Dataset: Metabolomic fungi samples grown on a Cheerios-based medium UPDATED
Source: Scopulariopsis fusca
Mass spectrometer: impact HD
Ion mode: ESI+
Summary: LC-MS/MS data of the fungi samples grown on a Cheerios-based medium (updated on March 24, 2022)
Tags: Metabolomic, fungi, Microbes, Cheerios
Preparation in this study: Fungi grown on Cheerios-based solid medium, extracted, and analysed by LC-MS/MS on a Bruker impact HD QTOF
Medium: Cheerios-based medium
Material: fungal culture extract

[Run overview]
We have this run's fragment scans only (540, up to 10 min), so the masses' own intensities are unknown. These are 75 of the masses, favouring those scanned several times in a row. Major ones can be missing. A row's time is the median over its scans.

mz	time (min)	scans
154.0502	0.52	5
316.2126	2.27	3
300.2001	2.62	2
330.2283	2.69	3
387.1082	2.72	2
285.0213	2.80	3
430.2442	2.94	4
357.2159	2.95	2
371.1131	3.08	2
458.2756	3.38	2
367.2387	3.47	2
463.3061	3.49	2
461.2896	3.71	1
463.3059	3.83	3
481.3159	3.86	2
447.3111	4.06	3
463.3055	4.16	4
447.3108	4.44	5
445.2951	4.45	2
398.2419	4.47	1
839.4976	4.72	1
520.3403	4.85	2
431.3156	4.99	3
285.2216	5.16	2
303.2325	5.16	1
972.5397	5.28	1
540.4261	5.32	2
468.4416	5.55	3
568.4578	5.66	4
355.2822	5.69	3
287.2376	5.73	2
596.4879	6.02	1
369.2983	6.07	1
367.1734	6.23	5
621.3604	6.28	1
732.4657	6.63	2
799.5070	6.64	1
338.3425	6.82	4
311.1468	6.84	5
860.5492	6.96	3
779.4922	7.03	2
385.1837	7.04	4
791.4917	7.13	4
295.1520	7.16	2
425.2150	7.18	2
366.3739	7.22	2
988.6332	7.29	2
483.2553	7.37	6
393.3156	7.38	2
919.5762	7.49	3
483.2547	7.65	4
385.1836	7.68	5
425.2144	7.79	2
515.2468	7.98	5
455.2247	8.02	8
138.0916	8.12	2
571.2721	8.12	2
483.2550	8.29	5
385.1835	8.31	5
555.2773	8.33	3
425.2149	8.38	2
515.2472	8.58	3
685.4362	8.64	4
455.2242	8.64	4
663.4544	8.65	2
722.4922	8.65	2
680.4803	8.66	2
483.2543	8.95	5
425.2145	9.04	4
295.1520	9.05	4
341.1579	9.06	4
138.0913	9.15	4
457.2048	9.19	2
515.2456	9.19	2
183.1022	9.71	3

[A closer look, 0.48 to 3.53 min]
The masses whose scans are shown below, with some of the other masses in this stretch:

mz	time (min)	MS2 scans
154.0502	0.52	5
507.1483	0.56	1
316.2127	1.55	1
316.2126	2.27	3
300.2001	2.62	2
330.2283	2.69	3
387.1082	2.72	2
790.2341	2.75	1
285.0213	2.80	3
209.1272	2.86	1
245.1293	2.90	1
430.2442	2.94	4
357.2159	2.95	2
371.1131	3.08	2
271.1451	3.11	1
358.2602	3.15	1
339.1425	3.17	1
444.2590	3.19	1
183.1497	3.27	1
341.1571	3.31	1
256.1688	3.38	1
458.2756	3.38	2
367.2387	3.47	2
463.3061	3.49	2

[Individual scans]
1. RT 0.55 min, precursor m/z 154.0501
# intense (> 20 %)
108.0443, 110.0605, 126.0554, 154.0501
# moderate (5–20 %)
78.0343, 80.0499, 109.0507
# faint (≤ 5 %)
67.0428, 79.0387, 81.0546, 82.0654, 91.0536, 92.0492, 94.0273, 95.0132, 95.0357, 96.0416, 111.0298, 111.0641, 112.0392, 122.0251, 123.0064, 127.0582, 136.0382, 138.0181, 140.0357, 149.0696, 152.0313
Ion C7H8NO3+, likely [M+H]+ of C7H7NO3; structure open. Likely class: Pyridines and derivatives.
Annotated peaks: m/z 154.0501 precursor; m/z 140.0357 C6H6NO3+ (CH2 lost); m/z 126.0554 C6H8NO2+ (CO lost); m/z 122.0251 C6H4NO2+ (CH4O lost); m/z 110.0605 C6H8NO+ (CO2 lost); m/z 108.0443 C6H6NO+ (CH2O2 lost); m/z 92.0492 C6H6N+ (CH2O3 lost); m/z 82.0654 C5H8N+ (C2O3 lost); m/z 80.0499 C5H6N+ (C2H2O3 lost); m/z 78.0343 C5H4N+ (C2H4O3 lost)
Chance of each structure for C7H7NO3 [M+H]+: 1-Methyl-6-oxo-1,6-dihydropyridine-3-carboxylic acid, Cn1cc(C(=O)O)ccc1=O, p=19%; something else, p=81%

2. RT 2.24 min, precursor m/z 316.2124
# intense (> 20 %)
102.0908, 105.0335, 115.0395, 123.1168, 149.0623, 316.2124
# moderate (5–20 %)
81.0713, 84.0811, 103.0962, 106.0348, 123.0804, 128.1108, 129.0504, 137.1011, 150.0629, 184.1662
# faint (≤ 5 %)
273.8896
Ion C16H30NO5+, likely [M+H]+ of C16H29NO5; structure open. Likely class: Fatty Acyls.
Annotated peaks: m/z 316.2124 precursor; m/z 123.1168 C9H15+; m/z 115.0395 C5H7O3+; m/z 105.0335 C7H5O+; m/z 102.0908 C5H12NO+; m/z 84.0811 C5H10N+; m/z 81.0713 C6H9+
Chance of each structure for C16H29NO5 [M+H]+: COC(=O)CCC(=O)OCCN1C(C)(C)CC(O)CC1(C)C, p=21%; COC(=O)CCC(=O)OC1CC(C)(C)N(CCO)C(C)(C)C1 (in silico), p=6%; something else, p=73%

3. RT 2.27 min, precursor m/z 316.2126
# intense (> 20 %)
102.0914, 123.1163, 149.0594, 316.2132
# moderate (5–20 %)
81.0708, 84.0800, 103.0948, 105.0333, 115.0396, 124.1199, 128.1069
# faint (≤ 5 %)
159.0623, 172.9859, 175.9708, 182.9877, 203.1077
Ion C16H30NO5+, likely [M+H]+ of C16H29NO5; structure open. Likely class: Fatty Acyls.
Annotated peaks: m/z 316.2132 precursor; m/z 149.0594 C9H9O2+; m/z 128.1069 C7H14NO+; m/z 123.1163 C9H15+; m/z 115.0396 C5H7O3+; m/z 105.0333 C7H5O+; m/z 102.0914 C5H12NO+; m/z 84.0800 C5H10N+; m/z 81.0708 C6H9+
Chance of each structure for C16H29NO5 [M+H]+: COC(=O)CCC(=O)OCCN1C(C)(C)CC(O)CC1(C)C, p=21%; COC(=O)CCC(=O)OC1CC(C)(C)N(CCO)C(C)(C)C1 (in silico), p=6%; something else, p=73%

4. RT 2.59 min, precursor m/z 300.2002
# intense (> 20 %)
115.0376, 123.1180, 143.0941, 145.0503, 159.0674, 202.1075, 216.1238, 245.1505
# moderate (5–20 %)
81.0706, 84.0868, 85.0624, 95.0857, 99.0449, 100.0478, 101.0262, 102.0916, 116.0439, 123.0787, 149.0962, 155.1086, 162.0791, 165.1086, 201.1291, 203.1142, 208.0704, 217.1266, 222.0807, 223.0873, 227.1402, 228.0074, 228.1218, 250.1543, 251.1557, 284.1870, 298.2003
Ion formula probably C12H30NO7+. This spectrum alone may not be enough to confirm it.
Annotated peaks: m/z 216.1238 C10H18NO4+; m/z 202.1075 C9H16NO4+; m/z 149.0962 C10H13O+; m/z 145.0503 C6H9O4+; m/z 123.1180 C9H15+; m/z 99.0449 C5H7O2+; m/z 95.0857 C7H11+; m/z 81.0706 C6H9+

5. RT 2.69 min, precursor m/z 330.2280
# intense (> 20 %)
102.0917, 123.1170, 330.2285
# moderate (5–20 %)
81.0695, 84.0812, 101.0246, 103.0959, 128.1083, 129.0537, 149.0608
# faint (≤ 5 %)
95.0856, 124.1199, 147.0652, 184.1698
Ion C17H32NO5+, likely [M+H]+ of C17H31NO5; structure open.
Annotated peaks: m/z 330.2285 precursor; m/z 149.0608 C9H9O2+; m/z 129.0537 C6H9O3+; m/z 128.1083 C7H14NO+; m/z 123.1170 C9H15+; m/z 102.0917 C5H12NO+; m/z 101.0246 C4H5O3+; m/z 84.0812 C5H10N+; m/z 81.0695 C6H9+
Chance of each structure for C17H31NO5 [M+H]+: CCOC(=O)CCC(=O)OC1CC(C)(C)N(CCO)C(C)(C)C1 (in silico), p=19%; something else, p=81%

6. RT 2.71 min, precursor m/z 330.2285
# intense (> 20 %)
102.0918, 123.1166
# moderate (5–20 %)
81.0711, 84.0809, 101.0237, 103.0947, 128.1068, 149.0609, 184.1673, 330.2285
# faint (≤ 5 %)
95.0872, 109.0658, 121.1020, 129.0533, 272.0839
Ion C17H32NO5+, likely [M+H]+ of C17H31NO5; structure open.
Annotated peaks: m/z 330.2285 precursor; m/z 149.0609 C9H9O2+; m/z 128.1068 C7H14NO+; m/z 123.1166 C9H15+; m/z 102.0918 C5H12NO+; m/z 101.0237 C4H5O3+; m/z 84.0809 C5H10N+; m/z 81.0711 C6H9+
Chance of each structure for C17H31NO5 [M+H]+: CCOC(=O)CCC(=O)OC1CC(C)(C)N(CCO)C(C)(C)C1 (in silico), p=19%; something else, p=81%

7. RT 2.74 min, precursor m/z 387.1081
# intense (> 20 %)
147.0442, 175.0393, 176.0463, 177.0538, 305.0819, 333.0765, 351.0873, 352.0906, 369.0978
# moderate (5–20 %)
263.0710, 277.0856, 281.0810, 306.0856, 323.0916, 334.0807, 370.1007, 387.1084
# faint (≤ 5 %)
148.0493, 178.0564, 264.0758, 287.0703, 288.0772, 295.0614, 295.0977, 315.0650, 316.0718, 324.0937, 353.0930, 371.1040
Ion formula C20H19O8+; adduct and structure open.
Annotated peaks: m/z 387.1084 precursor; m/z 369.0978 C20H17O7+ (H2O lost); m/z 351.0873 C20H15O6+ (2 H2O lost); m/z 333.0765 C20H13O5+ (3 H2O lost); m/z 323.0916 C19H15O5+ (CH2O2 + H2O lost); m/z 315.0650 C20H11O4+; m/z 305.0819 C19H13O4+; m/z 287.0703 C19H11O3+; m/z 281.0810 C17H13O4+; m/z 277.0856 C18H13O3+; m/z 263.0710 C17H11O3+; m/z 177.0538 C10H9O3+; m/z 176.0463 C10H8O3+•; m/z 175.0393 C10H7O3+; m/z 147.0442 C9H7O2+

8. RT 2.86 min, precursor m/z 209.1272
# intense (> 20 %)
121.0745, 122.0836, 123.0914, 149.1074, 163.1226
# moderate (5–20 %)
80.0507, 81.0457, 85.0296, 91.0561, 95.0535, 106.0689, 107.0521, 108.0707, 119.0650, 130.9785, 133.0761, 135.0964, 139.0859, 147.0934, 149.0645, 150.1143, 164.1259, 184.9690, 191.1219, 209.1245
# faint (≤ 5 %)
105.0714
Ion formula C11H17N2O2+; adduct and structure open.
Annotated peaks: m/z 163.1226 C10H15N2+ (CH2O2 lost); m/z 149.1074 C9H13N2+ (C2H4O2 lost); m/z 139.0859 C7H11N2O+ (C4H6O lost); m/z 133.0761 C8H9N2+ (C3H8O2 lost); m/z 122.0836 C7H10N2+•; m/z 85.0296 C4H5O2+; m/z 81.0457 C4H5N2+; m/z 80.0507 C5H6N+

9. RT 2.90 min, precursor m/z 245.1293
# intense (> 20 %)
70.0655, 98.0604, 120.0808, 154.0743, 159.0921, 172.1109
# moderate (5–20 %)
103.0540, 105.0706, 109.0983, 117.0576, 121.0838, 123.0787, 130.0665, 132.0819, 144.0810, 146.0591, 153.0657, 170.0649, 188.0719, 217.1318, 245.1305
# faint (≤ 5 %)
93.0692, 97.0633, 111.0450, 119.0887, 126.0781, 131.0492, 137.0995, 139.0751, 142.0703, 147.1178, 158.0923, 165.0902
Ion formula C14H17N2O2+; adduct and structure open. Likely class: Carboxylic acids and derivatives.
Annotated peaks: m/z 245.1305 precursor; m/z 188.0719 C11H10NO2+ (C3H7N lost); m/z 159.0921 C10H11N2+ (C4H6O2 lost); m/z 154.0743 C7H10N2O2+•; m/z 153.0657 C7H9N2O2+ (C7H8 lost); m/z 144.0810 C10H10N+; m/z 139.0751 C8H11O2+; m/z 132.0819 C9H10N+; m/z 130.0665 C9H8N+; m/z 120.0808 C8H10N+; m/z 111.0450 C6H7O2+; m/z 105.0706 C8H9+; m/z 103.0540 C8H7+; m/z 98.0604 C5H8NO+; m/z 70.0655 C4H8N+

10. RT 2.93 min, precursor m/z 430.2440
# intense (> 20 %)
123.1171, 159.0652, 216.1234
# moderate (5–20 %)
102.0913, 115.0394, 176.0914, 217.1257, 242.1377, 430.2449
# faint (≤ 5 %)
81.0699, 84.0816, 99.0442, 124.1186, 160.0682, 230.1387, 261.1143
[M+H]+ of C21H35NO8, probably COC(=O)CCC(=O)OCCN1C(C)(C)CC(OC(=O)CCC(=O)OC)CC1(C)C. Likely class: Carboxylic acids and derivatives.
Annotated peaks: m/z 430.2449 precursor; m/z 242.1377 C12H20NO4+; m/z 216.1234 C10H18NO4+; m/z 176.0914 C7H14NO4+; m/z 159.0652 C7H11O4+ from *CCOC(=O)CCC(=O)OC; m/z 123.1171 C9H15+; m/z 115.0394 C5H7O3+ from *C(=O)CCC(=O)OC; m/z 102.0913 C5H12NO+; m/z 99.0442 C5H7O2+; m/z 81.0699 C6H9+
Chance of each structure for C21H35NO8 [M+H]+: COC(=O)CCC(=O)OCCN1C(C)(C)CC(OC(=O)CCC(=O)OC)CC1(C)C, p=78%; something else, p=22%

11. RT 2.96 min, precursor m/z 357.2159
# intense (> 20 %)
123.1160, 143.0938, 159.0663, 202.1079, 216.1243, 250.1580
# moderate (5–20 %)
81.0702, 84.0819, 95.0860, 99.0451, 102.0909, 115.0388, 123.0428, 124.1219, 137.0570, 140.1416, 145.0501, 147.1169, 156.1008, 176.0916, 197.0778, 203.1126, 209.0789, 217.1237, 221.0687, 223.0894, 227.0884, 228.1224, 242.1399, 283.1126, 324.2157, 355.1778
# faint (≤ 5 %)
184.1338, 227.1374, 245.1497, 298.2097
Likely magnesium adduct ion: MgC17H34N2O2Cl+.

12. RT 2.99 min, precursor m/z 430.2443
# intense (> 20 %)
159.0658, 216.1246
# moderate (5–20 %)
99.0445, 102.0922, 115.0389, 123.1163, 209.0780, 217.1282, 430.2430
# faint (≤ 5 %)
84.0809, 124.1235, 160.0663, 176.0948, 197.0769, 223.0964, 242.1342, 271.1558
[M+H]+ of C21H35NO8, probably COC(=O)CCC(=O)OCCN1C(C)(C)CC(OC(=O)CCC(=O)OC)CC1(C)C. Likely class: Carboxylic acids and derivatives.
Annotated peaks: m/z 430.2430 precursor; m/z 216.1246 C10H18NO4+; m/z 159.0658 C7H11O4+ from *CCOC(=O)CCC(=O)OC; m/z 123.1163 C9H15+; m/z 115.0389 C5H7O3+ from *C(=O)CCC(=O)OC; m/z 102.0922 C5H12NO+; m/z 99.0445 C5H7O2+
Chance of each structure for C21H35NO8 [M+H]+: COC(=O)CCC(=O)OCCN1C(C)(C)CC(OC(=O)CCC(=O)OC)CC1(C)C, p=78%; something else, p=22%

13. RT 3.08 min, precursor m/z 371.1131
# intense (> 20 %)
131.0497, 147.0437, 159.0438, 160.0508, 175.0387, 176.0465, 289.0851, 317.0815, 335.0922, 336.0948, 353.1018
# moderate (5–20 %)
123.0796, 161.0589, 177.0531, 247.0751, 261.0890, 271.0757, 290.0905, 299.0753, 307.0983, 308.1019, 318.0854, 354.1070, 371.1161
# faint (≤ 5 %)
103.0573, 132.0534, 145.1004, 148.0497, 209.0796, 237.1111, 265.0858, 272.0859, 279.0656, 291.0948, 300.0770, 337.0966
Ion C20H19O7+, likely [M+H]+ of C20H18O7; structure open.
Annotated peaks: m/z 371.1161 precursor; m/z 353.1018 C20H17O6+ (H2O lost); m/z 335.0922 C20H15O5+ (2 H2O lost); m/z 317.0815 C20H13O4+ (3 H2O lost); m/z 307.0983 C19H15O4+ (CH2O2 + H2O lost); m/z 289.0851 C19H13O3+; m/z 271.0757 C19H11O2+; m/z 265.0858 C17H13O3+; m/z 247.0751 C17H11O2+; m/z 176.0465 C10H8O3+•; m/z 175.0387 C10H7O3+; m/z 159.0438 C10H7O2+; m/z 147.0437 C9H7O2+; m/z 131.0497 C9H7O+

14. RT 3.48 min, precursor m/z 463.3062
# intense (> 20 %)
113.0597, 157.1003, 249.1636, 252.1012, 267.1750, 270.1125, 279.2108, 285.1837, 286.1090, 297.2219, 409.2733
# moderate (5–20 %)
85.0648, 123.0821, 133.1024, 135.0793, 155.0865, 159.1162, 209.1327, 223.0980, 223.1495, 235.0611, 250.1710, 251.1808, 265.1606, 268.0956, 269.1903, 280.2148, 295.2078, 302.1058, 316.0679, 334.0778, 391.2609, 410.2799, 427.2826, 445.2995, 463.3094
Ion formula probably C27H43O6+. Likely class: Steroids and steroid derivatives.
Annotated peaks: m/z 463.3094 precursor; m/z 445.2995 C27H41O5+ (H2O lost); m/z 427.2826 C27H39O4+ (2 H2O lost); m/z 410.2799 C27H38O3+•; m/z 409.2733 C27H37O3+ (3 H2O lost); m/z 297.2219 C21H29O+; m/z 285.1837 C19H25O2+; m/z 270.1125 C13H18O6+•; m/z 269.1903 C19H25O+; m/z 268.0956 C13H16O6+•; m/z 252.1012 C13H16O5+•; m/z 251.1808 C19H23+; m/z 250.1710 C19H22+•; m/z 249.1636 C19H21+; m/z 235.0611 C12H11O5+; m/z 223.1495 C17H19+; m/z 223.0980 C12H15O4+; m/z 209.1327 C16H17+; m/z 159.1162 C12H15+; m/z 157.1003 C12H13+; m/z 155.0865 C12H11+; m/z 133.1024 C10H13+; m/z 113.0597 C6H9O2+; m/z 85.0648 C5H9O+
Chance of each structure for C27H42O6 [M+H]+: CC1CCC2(OC1)OC1CC3C4C(O)C=C5CC(O)CCC5(C)C4CC(O)C3(C)C1C2CO, p=15%; something else, p=85%

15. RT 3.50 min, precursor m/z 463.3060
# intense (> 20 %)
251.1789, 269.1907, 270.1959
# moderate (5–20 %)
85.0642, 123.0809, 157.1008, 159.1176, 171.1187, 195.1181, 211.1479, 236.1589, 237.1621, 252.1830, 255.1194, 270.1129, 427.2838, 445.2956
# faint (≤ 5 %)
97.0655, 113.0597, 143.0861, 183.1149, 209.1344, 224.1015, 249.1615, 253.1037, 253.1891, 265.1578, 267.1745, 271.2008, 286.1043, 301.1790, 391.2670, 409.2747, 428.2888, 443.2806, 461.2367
Ion formula probably C27H43O6+.
Annotated peaks: m/z 445.2956 C27H41O5+ (H2O lost); m/z 427.2838 C27H39O4+ (2 H2O lost); m/z 409.2747 C27H37O3+ (3 H2O lost); m/z 301.1790 C19H25O3+; m/z 269.1907 C19H25O+; m/z 251.1789 C19H23+; m/z 211.1479 C16H19+; m/z 195.1181 C15H15+; m/z 159.1176 C12H15+; m/z 157.1008 C12H13+; m/z 143.0861 C11H11+; m/z 113.0597 C6H9O2+; m/z 85.0642 C5H9O+
Chance of each structure for C27H42O6 [M+H]+: CC1COC2(OC3CC4C5CC=C6CC(O)CC(O)C6(C)C5CCC4(C)C3C2C)C(O)C1O, p=15%; CC12CCC(O)CC1=CC(O)C1C2CCC2(C)C1CC1OC3(C(C)(C)O)CC(O)C(C)(O3)C12, p=5%; something else, p=80%

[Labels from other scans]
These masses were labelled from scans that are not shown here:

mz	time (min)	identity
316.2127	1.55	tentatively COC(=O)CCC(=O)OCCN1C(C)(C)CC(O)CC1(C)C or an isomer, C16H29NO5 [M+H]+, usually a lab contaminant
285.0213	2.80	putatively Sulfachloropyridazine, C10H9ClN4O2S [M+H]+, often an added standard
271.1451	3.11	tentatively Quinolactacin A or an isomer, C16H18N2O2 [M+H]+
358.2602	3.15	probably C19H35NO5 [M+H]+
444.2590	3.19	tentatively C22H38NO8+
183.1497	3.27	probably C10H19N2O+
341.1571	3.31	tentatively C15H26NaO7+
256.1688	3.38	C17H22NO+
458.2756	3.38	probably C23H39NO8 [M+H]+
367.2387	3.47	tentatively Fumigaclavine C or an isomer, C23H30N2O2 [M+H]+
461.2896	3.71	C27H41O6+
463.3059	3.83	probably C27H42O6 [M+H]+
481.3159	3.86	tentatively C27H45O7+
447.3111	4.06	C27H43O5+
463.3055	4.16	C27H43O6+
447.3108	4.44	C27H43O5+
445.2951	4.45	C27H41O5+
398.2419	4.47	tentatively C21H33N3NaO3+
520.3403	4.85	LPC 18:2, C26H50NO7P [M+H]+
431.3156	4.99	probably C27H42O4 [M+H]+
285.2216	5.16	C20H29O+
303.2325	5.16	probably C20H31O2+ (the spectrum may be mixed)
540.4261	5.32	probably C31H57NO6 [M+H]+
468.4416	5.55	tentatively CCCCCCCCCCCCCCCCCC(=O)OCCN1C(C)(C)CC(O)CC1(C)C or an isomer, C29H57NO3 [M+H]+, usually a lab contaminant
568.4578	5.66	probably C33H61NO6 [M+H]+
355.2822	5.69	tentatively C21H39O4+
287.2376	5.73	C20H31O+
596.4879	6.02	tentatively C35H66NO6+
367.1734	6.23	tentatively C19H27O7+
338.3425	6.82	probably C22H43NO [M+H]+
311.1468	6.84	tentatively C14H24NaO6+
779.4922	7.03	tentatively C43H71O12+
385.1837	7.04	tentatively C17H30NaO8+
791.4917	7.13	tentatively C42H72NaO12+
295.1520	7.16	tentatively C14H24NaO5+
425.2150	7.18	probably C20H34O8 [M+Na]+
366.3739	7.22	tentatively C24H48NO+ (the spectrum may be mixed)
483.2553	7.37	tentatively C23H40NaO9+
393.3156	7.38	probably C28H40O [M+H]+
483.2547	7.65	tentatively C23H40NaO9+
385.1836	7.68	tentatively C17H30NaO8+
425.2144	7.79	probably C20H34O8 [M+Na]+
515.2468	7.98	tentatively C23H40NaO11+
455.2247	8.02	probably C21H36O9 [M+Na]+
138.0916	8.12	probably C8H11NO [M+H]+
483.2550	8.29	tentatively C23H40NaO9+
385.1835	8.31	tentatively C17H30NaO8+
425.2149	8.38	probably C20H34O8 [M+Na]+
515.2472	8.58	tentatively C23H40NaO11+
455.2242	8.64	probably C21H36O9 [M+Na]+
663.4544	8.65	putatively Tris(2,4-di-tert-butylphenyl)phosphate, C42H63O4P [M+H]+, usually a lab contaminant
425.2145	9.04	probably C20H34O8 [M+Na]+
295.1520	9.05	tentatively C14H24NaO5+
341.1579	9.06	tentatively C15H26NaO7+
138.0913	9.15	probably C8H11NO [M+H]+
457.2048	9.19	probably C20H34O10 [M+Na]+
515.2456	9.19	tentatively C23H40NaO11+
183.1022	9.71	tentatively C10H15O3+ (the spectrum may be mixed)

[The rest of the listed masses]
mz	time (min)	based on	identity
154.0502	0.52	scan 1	probably C7H7NO3 [M+H]+
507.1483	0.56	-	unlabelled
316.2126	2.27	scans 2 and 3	probably C16H29NO5 [M+H]+
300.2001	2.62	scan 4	tentatively C12H30NO7+
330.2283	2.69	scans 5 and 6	probably C17H31NO5 [M+H]+
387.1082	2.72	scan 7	C20H19O8+
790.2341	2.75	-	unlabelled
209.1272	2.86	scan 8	C11H17N2O2+
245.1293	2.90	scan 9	C14H17N2O2+
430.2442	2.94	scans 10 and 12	likely COC(=O)CCC(=O)OCCN1C(C)(C)CC(OC(=O)CCC(=O)OC)CC1(C)C, C21H35NO8 [M+H]+, usually a lab contaminant
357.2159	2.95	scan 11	probably a magnesium adduct ion
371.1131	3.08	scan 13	probably C20H18O7 [M+H]+
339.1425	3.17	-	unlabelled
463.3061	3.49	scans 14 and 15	tentatively C27H43O6+
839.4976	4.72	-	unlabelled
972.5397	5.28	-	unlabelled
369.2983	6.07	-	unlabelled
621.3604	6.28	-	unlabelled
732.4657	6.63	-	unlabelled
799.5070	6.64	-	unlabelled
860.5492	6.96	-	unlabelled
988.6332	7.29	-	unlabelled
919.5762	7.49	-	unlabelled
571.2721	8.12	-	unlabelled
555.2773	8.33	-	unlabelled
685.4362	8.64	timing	probably [M+Na]+ of the molecule that gives 663.4544 (putatively Tris(2,4-di-tert-butylphenyl)phosphate), usually a lab contaminant
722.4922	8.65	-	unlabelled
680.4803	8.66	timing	probably [M+NH4]+ of the molecule that gives 663.4544 (putatively Tris(2,4-di-tert-butylphenyl)phosphate), usually a lab contaminant
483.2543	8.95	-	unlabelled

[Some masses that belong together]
- At 8.65 min, 3 masses probably come from one molecule, putatively Tris(2,4-di-tert-butylphenyl)phosphate (C42H63O4P), usually a lab contaminant: 663.4544 [M+H]+, 685.4362 [M+Na]+ and 680.4803 [M+NH4]+.